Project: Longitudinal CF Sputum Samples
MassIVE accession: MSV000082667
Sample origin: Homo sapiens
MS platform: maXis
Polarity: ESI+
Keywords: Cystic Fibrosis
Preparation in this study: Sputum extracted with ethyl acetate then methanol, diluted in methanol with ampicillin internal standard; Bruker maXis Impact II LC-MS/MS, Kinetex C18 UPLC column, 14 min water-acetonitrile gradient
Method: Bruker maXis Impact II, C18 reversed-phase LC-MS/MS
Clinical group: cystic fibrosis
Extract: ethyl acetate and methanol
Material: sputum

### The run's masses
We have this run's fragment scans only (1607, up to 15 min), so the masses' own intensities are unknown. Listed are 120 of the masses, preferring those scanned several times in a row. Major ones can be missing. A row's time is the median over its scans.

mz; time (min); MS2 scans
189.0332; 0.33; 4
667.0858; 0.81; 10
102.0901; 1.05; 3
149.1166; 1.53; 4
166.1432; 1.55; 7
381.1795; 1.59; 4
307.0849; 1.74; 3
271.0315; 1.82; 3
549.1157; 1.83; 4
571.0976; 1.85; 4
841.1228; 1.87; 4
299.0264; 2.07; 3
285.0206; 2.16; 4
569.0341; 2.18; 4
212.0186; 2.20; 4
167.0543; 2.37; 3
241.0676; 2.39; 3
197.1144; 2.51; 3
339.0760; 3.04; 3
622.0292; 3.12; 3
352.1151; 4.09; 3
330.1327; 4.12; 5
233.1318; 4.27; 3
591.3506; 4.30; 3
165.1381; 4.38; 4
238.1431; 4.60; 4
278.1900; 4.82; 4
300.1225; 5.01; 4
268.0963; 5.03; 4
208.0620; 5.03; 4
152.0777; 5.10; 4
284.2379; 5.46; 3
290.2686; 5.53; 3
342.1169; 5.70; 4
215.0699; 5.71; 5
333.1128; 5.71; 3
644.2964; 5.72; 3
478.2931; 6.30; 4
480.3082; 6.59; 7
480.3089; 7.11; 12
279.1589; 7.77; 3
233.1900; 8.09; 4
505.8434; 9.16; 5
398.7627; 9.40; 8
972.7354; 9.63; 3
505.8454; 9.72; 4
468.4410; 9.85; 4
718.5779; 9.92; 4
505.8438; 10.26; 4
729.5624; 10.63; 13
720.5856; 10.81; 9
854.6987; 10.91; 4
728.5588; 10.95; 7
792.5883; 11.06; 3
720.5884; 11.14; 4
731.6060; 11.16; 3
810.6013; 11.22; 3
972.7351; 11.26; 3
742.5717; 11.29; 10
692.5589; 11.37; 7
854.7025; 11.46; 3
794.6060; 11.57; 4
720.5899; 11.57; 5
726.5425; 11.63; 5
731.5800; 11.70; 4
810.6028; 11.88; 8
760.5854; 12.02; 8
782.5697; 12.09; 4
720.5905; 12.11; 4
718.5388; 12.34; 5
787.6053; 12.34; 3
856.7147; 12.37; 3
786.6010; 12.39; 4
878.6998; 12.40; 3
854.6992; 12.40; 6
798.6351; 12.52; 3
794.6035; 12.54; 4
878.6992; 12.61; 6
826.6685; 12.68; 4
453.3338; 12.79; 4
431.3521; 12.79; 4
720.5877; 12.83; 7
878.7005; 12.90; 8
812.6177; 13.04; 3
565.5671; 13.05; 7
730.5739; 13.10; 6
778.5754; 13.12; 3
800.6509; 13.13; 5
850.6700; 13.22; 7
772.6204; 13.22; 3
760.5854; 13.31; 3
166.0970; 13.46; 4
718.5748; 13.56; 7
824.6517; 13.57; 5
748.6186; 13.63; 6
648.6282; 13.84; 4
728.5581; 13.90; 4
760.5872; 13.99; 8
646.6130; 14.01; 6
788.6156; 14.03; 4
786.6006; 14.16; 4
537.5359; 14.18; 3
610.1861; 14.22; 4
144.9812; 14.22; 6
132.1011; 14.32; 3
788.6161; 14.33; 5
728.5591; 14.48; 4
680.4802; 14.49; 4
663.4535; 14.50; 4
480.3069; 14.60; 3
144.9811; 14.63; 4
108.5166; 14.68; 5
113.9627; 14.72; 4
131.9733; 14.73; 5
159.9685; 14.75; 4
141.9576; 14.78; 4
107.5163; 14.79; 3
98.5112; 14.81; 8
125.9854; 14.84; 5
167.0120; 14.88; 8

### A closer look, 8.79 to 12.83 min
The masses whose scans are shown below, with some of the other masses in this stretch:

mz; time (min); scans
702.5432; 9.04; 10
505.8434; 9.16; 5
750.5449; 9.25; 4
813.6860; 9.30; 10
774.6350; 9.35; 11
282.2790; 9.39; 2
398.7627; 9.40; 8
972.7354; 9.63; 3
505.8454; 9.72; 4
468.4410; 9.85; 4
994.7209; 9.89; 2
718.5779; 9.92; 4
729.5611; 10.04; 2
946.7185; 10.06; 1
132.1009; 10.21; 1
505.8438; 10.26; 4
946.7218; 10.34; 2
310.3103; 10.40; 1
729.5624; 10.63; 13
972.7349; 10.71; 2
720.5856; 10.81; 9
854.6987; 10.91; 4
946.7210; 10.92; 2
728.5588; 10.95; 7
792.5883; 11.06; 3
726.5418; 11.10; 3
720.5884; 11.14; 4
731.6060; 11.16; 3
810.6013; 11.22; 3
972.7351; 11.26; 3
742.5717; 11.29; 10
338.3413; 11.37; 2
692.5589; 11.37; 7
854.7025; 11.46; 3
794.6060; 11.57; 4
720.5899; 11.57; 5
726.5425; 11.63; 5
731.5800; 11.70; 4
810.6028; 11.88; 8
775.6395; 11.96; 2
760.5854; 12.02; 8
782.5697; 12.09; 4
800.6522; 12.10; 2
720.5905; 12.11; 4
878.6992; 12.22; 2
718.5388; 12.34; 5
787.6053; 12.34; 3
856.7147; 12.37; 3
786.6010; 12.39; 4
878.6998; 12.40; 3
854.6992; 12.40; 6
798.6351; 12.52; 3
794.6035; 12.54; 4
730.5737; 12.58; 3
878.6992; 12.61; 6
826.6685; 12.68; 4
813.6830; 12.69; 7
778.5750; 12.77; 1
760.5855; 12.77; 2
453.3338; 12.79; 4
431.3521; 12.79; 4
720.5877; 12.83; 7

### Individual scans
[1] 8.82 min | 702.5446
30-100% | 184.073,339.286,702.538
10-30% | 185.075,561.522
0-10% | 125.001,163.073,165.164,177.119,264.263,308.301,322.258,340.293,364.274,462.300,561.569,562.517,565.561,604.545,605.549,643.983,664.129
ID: Tentative composition C39H77NO7P+. Likely class: Glycerophospholipids.
Peak assignments:
- 702.538: C39H77NO7P+ precursor
- 605.549: C39H73O4+
- 562.517: C36H68NO3+
- 561.522: C37H69O3+
- 462.300: C23H45NO6P+
- 339.286: C21H39O3+
- 165.164: C12H21+
- 125.001: C2H6O4P+

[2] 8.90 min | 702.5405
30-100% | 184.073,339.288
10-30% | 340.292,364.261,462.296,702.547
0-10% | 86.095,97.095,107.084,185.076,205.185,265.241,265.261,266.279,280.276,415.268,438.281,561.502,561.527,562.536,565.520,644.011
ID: Tentative composition C39H77NO7P+. Likely class: Glycerophospholipids.
Peak assignments:
- 702.547: C39H77NO7P+ precursor
- 565.520: C36H69O4+
- 562.536: C33H73NO3P+
- 561.527: C37H69O3+
- 561.502: C33H70O4P+
- 462.296: C23H45NO6P+
- 339.288: C21H39O3+

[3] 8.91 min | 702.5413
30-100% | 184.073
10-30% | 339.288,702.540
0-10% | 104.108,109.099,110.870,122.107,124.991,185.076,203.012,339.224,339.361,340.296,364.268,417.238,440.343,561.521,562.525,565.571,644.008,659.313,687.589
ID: Tentative composition C39H77NO7P+. Likely class: Glycerophospholipids.
Peak assignments:
- 702.540: C39H77NO7P+ precursor
- 561.521: C37H69O3+
- 339.288: C21H39O3+

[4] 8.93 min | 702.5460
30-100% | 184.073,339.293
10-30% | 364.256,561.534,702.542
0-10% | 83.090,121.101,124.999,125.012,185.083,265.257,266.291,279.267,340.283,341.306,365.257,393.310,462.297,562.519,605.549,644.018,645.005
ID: Tentative composition C39H77NO7P+. Likely class: Glycerophospholipids.
Peak assignments:
- 702.542: C39H77NO7P+ precursor
- 605.549: C39H73O4+
- 562.519: C36H68NO3+
- 561.534: C34H74O3P+
- 462.297: C23H45NO6P+
- 279.267: C19H35O+
- 124.999: C2H6O4P+
- 121.101: C9H13+

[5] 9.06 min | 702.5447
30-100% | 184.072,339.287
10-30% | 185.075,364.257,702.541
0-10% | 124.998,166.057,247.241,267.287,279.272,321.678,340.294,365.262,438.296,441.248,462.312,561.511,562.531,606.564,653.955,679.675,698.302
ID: Tentative composition C39H77NO7P+. Likely class: Glycerophospholipids.
Peak assignments:
- 702.541: C39H77NO7P+ precursor
- 562.531: C33H73NO3P+
- 364.257: C18H39NO4P+
- 339.287: C21H39O3+

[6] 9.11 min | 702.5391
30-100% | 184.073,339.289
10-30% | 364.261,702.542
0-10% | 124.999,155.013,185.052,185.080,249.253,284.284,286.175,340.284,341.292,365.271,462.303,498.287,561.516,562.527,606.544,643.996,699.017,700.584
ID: Tentative composition C39H77NO7P+. A better scan would help confirm this.
Peak assignments:
- 702.542: C39H77NO7P+ precursor
- 339.289: C21H39O3+

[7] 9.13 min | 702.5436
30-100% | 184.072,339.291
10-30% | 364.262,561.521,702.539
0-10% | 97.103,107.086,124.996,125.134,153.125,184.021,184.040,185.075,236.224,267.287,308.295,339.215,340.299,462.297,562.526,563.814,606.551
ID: Tentative composition C39H77NO7P+. Likely class: Glycerophospholipids.
Peak assignments:
- 702.539: C39H77NO7P+ precursor
- 561.521: C37H69O3+
- 340.299: C24H38N+
- 308.295: C20H38NO+
- 184.040: C11H6NO2+

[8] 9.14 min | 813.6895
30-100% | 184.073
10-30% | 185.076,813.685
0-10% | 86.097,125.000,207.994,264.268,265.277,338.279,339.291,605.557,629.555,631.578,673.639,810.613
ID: Ion C47H94N2O6P+, likely [M+H]+ of C47H93N2O6P; structure open. Likely class: Sphingolipids. A better scan would help confirm this.
Peak assignments:
- 813.685: C47H94N2O6P+ precursor
- 125.000: C2H6O4P+

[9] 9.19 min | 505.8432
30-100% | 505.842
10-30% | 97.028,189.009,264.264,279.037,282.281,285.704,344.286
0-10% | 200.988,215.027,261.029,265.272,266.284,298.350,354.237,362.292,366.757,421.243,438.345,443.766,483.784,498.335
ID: Unknown.

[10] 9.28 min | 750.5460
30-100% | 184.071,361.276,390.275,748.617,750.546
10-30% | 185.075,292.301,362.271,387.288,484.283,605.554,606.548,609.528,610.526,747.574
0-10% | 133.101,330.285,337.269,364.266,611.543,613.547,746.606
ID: Tentative composition C43H77NO7P+. Likely class: Glycerophospholipids.
Peak assignments:
- 750.546: C43H77NO7P+ precursor
- 611.543: C41H71O3+
- 610.526: C37H73NO3P+
- 609.528: C41H69O3+
- 605.554: C39H73O4+
- 484.283: C25H43NO6P+
- 387.288: C25H39O3+
- 292.301: C20H38N+
- 133.101: C10H13+

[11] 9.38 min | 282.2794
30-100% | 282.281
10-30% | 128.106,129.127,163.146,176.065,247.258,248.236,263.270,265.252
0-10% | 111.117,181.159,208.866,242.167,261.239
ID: Ion C18H36NO+, likely [M+H]+ of C18H35NO; structure open.
Peak assignments:
- 282.281: C18H36NO+ precursor
- 265.252: C18H33O+
- 248.236: C17H30N+
- 181.159: C12H21O+
- 129.127: C8H17O+
- 128.106: C7H14NO+
- 111.117: C8H15+

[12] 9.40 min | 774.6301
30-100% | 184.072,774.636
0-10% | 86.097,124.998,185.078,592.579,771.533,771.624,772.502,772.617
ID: Ion C44H89NO7P+, likely [M+H]+ of C44H88NO7P; structure open. Likely class: Glycerophospholipids. A better scan would help confirm this.

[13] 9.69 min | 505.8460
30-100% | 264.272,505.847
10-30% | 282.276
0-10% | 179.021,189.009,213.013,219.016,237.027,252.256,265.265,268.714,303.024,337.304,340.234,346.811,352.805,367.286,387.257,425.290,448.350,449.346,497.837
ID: Not annotated.

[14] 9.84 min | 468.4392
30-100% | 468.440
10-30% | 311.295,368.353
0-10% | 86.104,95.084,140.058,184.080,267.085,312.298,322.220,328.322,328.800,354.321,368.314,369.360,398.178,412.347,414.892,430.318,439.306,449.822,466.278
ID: Tentative composition C29H58NO3+.
Candidates for C29H57NO3 [M+H]+, with the chance of each:
- CCCCCCCCCCCCCCCCCC(=O)OCCN1C(C)(C)CC(O)CC1(C)C: 14%
- not listed: 86%
Peak assignments:
- 468.440: C29H58NO3+ precursor
- 368.353: C23H46NO2+
- 368.314: C22H42NO3+
- 328.322: C20H42NO2+
- 311.295: C20H39O2+

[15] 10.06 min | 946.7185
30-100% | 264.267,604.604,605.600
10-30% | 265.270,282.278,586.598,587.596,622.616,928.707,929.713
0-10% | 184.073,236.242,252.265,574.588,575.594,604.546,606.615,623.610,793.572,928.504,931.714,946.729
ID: Ion C52H100NO13+, likely [M+H]+ of C52H99NO13; structure open. Likely class: Sphingolipids.
Peak assignments:
- 928.707: C52H98NO12+
- 622.616: C40H80NO3+
- 606.615: C40H80NO2+
- 604.604: C40H78NO2+
- 604.546: C35H74NO6+
- 574.588: C39H76NO+
- 282.278: C18H36NO+
- 264.267: C18H34N+

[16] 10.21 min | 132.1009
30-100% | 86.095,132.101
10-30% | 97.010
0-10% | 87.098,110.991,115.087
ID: Ion C6H14NO2+, likely [M+H]+ of C6H13NO2; structure open. Likely class: Carboxylic acids and derivatives.
Candidates for C6H13NO2 [M+H]+, with the chance of each:
- Leucine, CC(C)CC(N)C(=O)O: 37%
- not listed: 63%
Peak assignments:
- 132.101: C6H14NO2+ precursor
- 86.095: C5H12N+

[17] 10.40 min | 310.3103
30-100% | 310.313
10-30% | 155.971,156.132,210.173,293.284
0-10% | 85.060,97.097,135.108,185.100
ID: Tentative composition C20H40NO+.

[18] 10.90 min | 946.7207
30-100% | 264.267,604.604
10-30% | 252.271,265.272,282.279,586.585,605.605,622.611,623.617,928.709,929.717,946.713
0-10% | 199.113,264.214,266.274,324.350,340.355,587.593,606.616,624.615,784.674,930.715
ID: Probably Hex2Cer 40:1;O2, C52H99NO13, as [M+H]+.
Peak assignments:
- 946.713: C52H100NO13+ precursor
- 928.709: C52H98NO12+
- 784.674: C50H90NO5+
- 622.611: C40H80NO3+
- 606.616: C40H80NO2+
- 604.604: C40H78NO2+
- 586.585: C40H76NO+
- 340.355: C22H46NO+
- 282.279: C18H36NO+
- 264.267: C18H34N+
- 264.214: C13H30NO4+

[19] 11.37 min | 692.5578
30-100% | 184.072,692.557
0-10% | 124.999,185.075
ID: Probably PC O-30:0, C38H78NO7P, as [M+H]+.

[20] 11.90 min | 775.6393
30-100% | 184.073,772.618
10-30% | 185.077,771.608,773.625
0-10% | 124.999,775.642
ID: Probably PC O-36:1, C44H88NO7P, as [M+H]+. What was isolated is the M+1 isotope of that ion.

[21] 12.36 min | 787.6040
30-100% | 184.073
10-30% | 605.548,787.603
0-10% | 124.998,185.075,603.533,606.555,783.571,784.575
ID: Ion formula C44H85NO8P+; adduct and structure open. Likely class: Glycerophospholipids. What was isolated is the M+1 isotope of that ion.

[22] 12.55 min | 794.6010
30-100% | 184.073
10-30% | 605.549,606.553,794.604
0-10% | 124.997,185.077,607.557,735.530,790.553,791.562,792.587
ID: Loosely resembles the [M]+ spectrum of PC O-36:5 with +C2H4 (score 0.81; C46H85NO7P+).

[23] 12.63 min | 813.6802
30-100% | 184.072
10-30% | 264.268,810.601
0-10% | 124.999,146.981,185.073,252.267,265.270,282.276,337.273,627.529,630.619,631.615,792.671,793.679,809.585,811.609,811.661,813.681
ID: Ion C47H94N2O6P+, likely [M+H]+ of C47H93N2O6P; structure open. Likely class: Sphingolipids.
Peak assignments:
- 813.681: C47H94N2O6P+ precursor
- 630.619: C42H80NO2+
- 264.268: C18H34N+

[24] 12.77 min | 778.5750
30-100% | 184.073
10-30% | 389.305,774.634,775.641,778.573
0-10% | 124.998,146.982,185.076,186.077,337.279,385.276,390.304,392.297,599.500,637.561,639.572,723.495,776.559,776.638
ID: Tentative composition C45H81NO7P+.
Peak assignments:
- 778.573: C45H81NO7P+ precursor
- 389.305: C25H41O3+

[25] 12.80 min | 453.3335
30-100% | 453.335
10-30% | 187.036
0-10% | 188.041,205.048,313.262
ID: Tentative composition C28H46NaO3+.
Candidates for C28H46O3 [M+Na]+, with the chance of each:
- Cc1c(O)cc2c(c1C=O)OC(C)(CCCC(C)CCCC(C)CCCC(C)C)CC2: 11%
- Cc1cc(O)c(C=O)c2c1OC(C)(CCCC(C)CCCC(C)CCCC(C)C)CC2: 10%
- CC(=O)c1c(O)ccc2c1OC(C)(CCCC(C)CCCC(C)CCCC(C)C)CC2: 6%
- CC(=O)c1cc2c(cc1O)OC(C)(CCCC(C)CCCC(C)CCCC(C)C)CC2: 4%
- not listed: 69%
Peak assignments:
- 453.335: C28H46NaO3+ precursor
- 187.036: C9H8NaO3+

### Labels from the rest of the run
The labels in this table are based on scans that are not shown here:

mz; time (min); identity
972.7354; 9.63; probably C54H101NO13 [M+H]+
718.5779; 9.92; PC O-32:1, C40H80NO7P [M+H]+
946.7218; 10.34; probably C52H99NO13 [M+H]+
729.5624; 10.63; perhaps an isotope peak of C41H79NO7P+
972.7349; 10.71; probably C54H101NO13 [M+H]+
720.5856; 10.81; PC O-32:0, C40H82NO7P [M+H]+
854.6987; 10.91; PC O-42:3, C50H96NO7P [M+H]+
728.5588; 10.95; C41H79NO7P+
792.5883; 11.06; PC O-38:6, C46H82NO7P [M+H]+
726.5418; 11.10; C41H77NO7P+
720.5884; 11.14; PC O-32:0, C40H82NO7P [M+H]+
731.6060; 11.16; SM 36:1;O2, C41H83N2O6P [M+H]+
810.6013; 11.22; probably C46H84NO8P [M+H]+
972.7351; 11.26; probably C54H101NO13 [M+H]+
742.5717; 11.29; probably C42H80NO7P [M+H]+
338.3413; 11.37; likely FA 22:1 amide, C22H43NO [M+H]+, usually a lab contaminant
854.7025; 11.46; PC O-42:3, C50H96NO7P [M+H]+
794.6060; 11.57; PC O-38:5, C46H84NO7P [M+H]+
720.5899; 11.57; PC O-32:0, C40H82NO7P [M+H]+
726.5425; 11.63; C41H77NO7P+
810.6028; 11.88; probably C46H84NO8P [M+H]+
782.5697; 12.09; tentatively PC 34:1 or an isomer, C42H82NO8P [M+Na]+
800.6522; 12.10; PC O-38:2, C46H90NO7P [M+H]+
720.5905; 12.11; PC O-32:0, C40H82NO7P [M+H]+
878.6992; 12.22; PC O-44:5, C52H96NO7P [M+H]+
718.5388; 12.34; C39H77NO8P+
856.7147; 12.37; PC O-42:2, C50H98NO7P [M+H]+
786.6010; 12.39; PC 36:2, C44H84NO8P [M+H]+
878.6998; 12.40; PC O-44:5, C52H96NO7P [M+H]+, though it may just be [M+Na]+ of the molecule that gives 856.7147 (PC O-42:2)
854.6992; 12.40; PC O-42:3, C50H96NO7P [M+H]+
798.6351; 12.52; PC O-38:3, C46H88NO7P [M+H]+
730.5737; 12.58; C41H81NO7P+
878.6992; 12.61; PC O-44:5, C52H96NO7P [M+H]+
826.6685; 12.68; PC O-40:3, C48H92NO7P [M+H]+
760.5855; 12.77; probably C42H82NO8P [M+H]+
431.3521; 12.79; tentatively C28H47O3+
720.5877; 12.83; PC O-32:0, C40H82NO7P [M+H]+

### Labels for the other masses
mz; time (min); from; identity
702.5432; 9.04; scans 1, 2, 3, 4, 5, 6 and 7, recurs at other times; tentatively C39H77NO7P+ (perhaps background, or a peak's tail)
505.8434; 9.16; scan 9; not assigned
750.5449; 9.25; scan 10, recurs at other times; tentatively C43H77NO7P+ (perhaps background, or a peak's tail)
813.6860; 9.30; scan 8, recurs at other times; probably C47H93N2O6P [M+H]+ (perhaps background, or a peak's tail)
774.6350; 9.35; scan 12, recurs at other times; probably C44H88NO7P [M+H]+ (perhaps background, or a peak's tail)
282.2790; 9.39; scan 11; probably C18H35NO [M+H]+
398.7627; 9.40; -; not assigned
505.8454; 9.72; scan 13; not assigned
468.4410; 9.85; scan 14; tentatively C29H58NO3+
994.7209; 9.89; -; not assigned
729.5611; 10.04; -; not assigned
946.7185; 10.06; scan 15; probably C52H99NO13 [M+H]+
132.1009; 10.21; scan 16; probably C6H13NO2 [M+H]+
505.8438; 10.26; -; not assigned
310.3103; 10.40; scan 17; tentatively C20H40NO+
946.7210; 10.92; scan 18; likely Hex2Cer 40:1;O2, C52H99NO13 [M+H]+
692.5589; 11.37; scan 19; likely PC O-30:0, C38H78NO7P [M+H]+
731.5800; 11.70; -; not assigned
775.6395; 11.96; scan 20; perhaps an isotope peak of C44H89NO7P+
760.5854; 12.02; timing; probably [M+H]+ of the molecule that gives 782.5697 (tentatively PC 34:1 or an isomer)
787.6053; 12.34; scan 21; perhaps an isotope peak of C44H85NO8P+
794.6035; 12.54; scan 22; not assigned
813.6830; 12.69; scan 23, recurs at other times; probably C47H93N2O6P [M+H]+ (perhaps background, or a peak's tail)
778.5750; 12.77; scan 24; tentatively C45H81NO7P+
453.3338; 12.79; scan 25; tentatively C28H46NaO3+

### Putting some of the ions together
- At 12.09 min, 2 masses probably come from one molecule, tentatively PC 34:1 or an isomer (C42H82NO8P): 782.5697 [M+Na]+ and 760.5854 [M+H]+.